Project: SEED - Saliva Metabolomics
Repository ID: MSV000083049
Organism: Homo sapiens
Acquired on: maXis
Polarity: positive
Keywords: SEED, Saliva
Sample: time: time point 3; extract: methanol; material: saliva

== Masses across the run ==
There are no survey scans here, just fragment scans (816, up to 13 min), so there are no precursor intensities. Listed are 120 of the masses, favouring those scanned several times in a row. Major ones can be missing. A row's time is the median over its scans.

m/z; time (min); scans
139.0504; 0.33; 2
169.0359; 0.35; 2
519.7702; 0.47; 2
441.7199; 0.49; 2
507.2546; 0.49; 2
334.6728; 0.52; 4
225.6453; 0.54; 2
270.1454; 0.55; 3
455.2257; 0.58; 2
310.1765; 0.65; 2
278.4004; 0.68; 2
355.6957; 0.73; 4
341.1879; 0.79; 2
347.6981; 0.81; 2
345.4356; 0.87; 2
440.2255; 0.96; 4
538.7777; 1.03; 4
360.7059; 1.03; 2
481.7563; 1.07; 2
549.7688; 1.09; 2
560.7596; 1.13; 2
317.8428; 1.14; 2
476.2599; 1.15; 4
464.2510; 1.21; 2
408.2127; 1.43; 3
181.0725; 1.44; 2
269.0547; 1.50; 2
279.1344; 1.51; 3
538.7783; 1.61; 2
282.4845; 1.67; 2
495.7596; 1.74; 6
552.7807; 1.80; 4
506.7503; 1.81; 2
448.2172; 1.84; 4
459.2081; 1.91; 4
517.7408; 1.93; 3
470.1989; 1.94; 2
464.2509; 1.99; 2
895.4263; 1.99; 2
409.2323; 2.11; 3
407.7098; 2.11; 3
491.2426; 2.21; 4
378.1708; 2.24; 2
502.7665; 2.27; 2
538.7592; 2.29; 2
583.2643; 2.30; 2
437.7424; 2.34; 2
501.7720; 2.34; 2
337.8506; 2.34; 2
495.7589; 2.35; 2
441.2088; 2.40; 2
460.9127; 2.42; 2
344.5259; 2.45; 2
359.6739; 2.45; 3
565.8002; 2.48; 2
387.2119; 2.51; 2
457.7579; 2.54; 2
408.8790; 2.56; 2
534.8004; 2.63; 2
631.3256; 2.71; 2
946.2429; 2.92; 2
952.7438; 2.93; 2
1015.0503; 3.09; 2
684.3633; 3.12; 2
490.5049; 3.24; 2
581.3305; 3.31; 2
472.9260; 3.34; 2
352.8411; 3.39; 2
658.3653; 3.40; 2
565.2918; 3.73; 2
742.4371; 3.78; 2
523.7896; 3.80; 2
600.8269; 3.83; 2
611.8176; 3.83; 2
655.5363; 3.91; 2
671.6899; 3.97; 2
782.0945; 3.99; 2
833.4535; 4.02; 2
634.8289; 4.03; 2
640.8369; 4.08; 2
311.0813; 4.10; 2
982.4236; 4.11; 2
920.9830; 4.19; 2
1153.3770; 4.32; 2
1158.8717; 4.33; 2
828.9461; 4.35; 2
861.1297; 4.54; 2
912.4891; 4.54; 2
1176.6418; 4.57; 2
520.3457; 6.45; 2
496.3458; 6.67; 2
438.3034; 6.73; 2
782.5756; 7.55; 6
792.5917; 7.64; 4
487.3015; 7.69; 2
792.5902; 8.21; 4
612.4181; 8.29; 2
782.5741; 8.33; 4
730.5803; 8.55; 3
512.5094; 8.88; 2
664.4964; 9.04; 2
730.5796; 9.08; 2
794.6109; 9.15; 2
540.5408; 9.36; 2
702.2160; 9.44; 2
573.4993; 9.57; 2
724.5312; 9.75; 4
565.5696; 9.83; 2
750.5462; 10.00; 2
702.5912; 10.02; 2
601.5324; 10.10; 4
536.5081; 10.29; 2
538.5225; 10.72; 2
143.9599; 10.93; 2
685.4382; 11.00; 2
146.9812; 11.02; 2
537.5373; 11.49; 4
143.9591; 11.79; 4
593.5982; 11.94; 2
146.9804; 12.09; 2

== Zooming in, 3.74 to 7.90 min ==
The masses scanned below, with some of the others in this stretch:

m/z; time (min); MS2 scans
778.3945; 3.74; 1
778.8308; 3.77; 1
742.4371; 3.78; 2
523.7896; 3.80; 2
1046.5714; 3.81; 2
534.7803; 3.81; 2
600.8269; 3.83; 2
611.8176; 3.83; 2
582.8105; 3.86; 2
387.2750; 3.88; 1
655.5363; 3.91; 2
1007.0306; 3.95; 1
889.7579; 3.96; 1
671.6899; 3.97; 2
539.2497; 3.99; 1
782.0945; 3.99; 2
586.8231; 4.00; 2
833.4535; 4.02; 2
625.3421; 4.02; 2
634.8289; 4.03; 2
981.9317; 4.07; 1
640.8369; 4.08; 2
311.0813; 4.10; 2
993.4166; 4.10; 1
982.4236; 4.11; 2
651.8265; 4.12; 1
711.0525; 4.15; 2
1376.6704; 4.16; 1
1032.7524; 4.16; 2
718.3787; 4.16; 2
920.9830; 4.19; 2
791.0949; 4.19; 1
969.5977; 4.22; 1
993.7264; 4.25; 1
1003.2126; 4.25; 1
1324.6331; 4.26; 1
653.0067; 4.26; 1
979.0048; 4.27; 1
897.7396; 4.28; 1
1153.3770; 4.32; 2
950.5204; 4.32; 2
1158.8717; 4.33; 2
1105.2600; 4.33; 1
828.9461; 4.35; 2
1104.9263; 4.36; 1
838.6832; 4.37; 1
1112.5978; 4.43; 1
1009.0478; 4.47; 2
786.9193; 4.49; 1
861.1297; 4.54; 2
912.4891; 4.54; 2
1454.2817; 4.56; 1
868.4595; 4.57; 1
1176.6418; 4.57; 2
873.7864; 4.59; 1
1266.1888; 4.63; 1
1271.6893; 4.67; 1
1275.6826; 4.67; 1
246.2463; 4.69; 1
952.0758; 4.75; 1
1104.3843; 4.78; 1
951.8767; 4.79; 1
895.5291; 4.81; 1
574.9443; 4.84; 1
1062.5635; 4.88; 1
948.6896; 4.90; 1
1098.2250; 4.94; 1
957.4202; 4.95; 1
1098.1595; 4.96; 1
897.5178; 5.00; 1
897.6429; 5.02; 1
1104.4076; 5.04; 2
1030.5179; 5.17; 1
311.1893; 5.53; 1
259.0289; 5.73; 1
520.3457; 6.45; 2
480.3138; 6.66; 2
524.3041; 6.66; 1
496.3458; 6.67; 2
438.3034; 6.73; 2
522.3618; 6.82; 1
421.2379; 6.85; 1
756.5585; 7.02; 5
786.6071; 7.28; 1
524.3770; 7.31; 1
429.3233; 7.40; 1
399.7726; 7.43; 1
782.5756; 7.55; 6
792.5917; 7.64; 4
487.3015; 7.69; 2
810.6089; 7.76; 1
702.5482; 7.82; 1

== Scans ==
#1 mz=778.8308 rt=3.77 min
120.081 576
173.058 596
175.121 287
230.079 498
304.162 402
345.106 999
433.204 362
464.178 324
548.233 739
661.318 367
Fragments with one fitting formula: 120.081 C8H10N+.

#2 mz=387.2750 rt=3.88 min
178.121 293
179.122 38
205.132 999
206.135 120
Composition C20H36N4NaO2+; not identified further.
Assigned peaks: 178.121 C9H17NNaO+; 205.132 C10H18N2NaO+

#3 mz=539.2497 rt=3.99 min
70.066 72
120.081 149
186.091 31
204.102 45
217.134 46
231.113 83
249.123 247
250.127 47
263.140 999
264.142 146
Composition C28H35N4O7+; not identified further.
Assigned peaks: 70.066 C4H8N+; 120.081 C8H10N+; 204.102 C12H14NO2+; 217.134 C13H17N2O+; 231.113 C13H15N2O2+; 249.123 C13H17N2O3+; 263.140 C14H19N2O3+

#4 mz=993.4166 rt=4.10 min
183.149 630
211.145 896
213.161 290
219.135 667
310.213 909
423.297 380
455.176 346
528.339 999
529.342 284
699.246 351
No confident match or formula.

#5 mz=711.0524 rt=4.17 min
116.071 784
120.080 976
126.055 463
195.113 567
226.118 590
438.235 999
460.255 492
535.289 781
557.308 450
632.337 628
Fragments with one fitting formula: 116.071 C5H10NO2+.

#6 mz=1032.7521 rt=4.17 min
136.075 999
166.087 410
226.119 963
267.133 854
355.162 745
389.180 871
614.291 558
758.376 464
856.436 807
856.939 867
Unknown.

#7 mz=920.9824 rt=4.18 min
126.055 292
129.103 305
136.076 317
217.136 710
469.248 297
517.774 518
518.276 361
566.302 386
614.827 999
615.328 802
Fragments with one fitting formula: 129.103 C6H13N2O+.

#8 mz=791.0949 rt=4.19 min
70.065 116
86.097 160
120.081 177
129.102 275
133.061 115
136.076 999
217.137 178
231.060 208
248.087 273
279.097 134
Fragments with one fitting formula: 120.081 C8H10N+, 86.097 C5H12N+, 70.065 C4H8N+.

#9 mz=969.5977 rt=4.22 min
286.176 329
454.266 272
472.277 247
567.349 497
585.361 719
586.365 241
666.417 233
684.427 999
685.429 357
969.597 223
Tentative composition C45H81N10O13+.

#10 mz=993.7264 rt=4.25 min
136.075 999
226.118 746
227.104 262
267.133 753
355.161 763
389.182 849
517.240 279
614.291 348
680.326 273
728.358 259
Unknown.

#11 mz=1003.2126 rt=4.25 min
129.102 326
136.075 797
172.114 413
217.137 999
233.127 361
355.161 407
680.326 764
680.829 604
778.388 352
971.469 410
Unassigned.

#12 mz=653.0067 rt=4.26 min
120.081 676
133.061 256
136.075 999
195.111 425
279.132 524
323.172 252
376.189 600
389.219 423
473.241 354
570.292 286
Fragments with one fitting formula: 120.081 C8H10N+.

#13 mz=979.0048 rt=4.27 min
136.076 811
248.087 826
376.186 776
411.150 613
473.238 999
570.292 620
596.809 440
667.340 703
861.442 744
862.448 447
No confident match or formula.

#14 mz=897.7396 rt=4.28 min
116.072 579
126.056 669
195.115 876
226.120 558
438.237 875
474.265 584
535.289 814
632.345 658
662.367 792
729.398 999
Fragments with one fitting formula: 126.056 C6H8NO2+, 116.072 C5H10NO2+.

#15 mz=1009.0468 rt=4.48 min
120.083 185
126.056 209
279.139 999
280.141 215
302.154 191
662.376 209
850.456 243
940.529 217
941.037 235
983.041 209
Fragments with one fitting formula: 126.056 C6H8NO2+.

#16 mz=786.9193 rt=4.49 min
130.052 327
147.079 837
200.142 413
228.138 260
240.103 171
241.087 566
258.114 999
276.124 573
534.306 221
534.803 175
Unassigned.

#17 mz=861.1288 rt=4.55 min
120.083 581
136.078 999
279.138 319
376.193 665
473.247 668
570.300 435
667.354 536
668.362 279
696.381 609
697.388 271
Unknown.

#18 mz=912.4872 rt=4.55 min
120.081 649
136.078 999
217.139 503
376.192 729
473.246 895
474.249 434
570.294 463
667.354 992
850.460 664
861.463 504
Fragments with one fitting formula: 120.081 C8H10N+.

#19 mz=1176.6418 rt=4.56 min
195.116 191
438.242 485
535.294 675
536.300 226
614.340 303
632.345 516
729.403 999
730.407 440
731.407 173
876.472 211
No annotation.

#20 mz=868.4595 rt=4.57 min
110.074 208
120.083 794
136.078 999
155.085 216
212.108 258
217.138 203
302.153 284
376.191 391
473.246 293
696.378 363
No annotation.

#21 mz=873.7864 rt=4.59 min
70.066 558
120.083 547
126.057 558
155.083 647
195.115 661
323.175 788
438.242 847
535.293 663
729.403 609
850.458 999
Fragments with one fitting formula: 70.066 C4H8N+.

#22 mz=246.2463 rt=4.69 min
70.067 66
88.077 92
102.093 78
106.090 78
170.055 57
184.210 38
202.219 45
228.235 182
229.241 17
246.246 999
Precursor loses H2O to 228.235.

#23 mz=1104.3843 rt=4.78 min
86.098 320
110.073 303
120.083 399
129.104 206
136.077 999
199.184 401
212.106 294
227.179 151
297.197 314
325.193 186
Fragments with one fitting formula: 136.077 C8H10NO+.

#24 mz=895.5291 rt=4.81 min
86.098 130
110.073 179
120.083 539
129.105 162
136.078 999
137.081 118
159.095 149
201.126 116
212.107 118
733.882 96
Fragments with one fitting formula: 86.098 C5H12N+.

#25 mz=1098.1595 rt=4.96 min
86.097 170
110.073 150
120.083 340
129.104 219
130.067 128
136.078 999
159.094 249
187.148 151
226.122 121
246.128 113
Fragments with one fitting formula: 130.067 C9H8N+, 86.097 C5H12N+.

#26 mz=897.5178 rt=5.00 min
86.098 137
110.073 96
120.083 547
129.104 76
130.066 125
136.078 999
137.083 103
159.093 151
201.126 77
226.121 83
Fragments with one fitting formula: 130.066 C9H8N+, 86.098 C5H12N+.

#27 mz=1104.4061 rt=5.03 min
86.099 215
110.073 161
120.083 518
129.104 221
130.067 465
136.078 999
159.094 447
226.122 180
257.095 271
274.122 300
Fragments with one fitting formula: 129.104 C6H13N2O+.

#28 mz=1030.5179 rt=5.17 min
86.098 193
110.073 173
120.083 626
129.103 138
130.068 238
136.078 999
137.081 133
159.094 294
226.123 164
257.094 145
Fragments with one fitting formula: 129.103 C6H13N2O+, 86.098 C5H12N+.

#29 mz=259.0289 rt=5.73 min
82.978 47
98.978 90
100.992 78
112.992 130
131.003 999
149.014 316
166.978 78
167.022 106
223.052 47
Likely metal adduct ion.

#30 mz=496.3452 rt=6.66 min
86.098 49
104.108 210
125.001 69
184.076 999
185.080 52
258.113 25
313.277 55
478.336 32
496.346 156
Composition C24H51NO7P+; not identified further. Likely class: Glycerophospholipids.
Assigned peaks: 86.098 C5H12N+; 104.108 C5H14NO+; 125.001 C2H6O4P+; 184.076 C12H10NO+; 496.346 precursor

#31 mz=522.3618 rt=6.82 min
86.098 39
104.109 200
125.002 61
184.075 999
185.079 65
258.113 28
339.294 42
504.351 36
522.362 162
Composition C26H53NO7P+; not identified further. Likely class: Glycerophospholipids.
Assigned peaks: 184.075 C12H10NO+; 522.362 precursor

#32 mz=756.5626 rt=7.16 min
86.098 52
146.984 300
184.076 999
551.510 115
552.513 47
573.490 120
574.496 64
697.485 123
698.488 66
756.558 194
Likely formula C42H78NO8P ([M+H]+, ion C42H79NO8P+). Likely class: Glycerophospholipids.
Assigned peaks: 86.098 C5H12N+; 146.984 C4H4O4P+; 184.076 C12H10NO+; 573.490 C37H65O4+; 697.485 C39H70O8P+; 756.558 precursor

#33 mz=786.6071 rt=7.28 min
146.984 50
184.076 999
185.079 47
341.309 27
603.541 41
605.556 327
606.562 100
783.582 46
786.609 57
Composition C44H85NO8P+; not identified further. Likely class: Glycerophospholipids.
Assigned peaks: 146.984 C4H4O4P+; 184.076 C12H10NO+; 786.609 precursor

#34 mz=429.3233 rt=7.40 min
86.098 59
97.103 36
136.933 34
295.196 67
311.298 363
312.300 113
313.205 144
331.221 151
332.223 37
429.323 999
Fragments with one fitting formula: 97.103 C7H13+, 86.098 C5H12N+.

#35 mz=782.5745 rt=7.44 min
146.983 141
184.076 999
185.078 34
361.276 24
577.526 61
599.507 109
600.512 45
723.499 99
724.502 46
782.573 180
Composition C42H82NNaO8P+; not identified further. Likely class: Glycerophospholipids.
Assigned peaks: 146.983 C2H5NaO4P+; 184.076 C12H10NO+; 723.499 C39H73NaO8P+; 782.573 precursor

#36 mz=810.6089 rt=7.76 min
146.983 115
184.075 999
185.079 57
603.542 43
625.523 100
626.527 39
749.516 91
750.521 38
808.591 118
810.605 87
Likely formula C46H84NO8P ([M+H]+, ion C46H85NO8P+). Likely class: Glycerophospholipids.
Assigned peaks: 146.983 C4H4O4P+; 810.605 precursor

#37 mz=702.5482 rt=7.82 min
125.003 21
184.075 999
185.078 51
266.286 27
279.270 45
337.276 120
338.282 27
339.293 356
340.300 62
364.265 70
Composition C39H77NO7P+; not identified further. Likely class: Glycerophospholipids.
Assigned peaks: 279.270 C19H35O+; 337.276 C21H37O3+; 340.300 C24H38N+

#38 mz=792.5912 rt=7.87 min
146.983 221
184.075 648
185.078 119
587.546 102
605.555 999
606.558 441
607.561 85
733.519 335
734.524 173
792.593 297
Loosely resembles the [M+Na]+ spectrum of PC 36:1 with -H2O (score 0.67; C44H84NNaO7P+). Precursor loses C3H9N to 733.519.

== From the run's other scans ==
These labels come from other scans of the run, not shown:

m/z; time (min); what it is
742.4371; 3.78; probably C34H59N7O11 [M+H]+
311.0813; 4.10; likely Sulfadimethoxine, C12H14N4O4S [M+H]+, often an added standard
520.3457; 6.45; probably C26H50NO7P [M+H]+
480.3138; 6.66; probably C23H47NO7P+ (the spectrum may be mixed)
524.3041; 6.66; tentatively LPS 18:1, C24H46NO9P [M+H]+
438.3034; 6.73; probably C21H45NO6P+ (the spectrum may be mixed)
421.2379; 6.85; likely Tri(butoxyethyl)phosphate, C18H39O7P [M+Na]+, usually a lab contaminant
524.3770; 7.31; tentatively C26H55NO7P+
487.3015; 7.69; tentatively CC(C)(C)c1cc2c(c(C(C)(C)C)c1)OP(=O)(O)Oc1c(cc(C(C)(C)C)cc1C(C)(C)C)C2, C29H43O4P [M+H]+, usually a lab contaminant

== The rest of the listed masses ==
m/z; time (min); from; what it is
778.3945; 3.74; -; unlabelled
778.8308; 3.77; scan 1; unlabelled
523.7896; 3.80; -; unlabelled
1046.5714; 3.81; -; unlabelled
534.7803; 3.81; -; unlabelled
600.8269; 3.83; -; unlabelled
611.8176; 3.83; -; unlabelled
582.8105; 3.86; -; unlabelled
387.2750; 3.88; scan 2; C20H36N4NaO2+
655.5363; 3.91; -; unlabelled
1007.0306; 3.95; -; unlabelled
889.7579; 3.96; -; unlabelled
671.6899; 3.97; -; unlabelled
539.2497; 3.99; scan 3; C28H35N4O7+
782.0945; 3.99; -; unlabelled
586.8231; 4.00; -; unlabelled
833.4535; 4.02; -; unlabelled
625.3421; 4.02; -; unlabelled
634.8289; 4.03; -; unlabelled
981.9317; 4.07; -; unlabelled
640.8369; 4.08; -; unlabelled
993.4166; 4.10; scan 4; unlabelled
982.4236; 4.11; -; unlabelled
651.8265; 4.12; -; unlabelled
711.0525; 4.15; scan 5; unlabelled
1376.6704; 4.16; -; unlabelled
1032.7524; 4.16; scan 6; unlabelled
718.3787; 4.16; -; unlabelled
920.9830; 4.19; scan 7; unlabelled
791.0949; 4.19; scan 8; unlabelled
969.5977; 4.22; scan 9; tentatively C45H81N10O13+
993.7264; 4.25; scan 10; unlabelled
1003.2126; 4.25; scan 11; unlabelled
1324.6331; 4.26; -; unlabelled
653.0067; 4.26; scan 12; unlabelled
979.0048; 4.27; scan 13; unlabelled
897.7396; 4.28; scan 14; unlabelled
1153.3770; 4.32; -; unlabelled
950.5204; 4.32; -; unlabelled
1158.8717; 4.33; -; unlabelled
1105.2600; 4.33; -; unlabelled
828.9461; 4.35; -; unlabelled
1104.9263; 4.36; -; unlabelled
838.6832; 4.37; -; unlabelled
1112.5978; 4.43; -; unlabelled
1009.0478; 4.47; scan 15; unlabelled
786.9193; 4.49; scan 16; unlabelled
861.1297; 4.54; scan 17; unlabelled
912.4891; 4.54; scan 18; unlabelled
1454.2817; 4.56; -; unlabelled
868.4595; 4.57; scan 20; unlabelled
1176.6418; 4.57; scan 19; unlabelled
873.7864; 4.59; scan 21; unlabelled
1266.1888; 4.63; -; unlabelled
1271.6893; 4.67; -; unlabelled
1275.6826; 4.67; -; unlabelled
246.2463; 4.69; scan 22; unlabelled
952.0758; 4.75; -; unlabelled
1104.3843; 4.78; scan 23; unlabelled
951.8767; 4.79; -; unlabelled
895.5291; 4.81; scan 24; unlabelled
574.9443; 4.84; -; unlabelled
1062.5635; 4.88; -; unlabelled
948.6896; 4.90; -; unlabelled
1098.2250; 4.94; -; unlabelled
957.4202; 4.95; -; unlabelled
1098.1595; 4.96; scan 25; unlabelled
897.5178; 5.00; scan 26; unlabelled
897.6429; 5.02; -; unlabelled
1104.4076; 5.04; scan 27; unlabelled
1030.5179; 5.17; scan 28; unlabelled
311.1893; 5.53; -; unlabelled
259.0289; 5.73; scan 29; probably a metal adduct ion
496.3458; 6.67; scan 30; C24H51NO7P+
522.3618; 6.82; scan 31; C26H53NO7P+
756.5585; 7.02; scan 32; probably C42H78NO8P [M+H]+
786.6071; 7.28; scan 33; C44H85NO8P+
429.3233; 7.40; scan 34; unlabelled
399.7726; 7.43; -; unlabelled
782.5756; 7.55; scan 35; C42H82NNaO8P+
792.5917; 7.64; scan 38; unlabelled
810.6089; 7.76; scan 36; probably C46H84NO8P [M+H]+
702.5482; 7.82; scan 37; C39H77NO7P+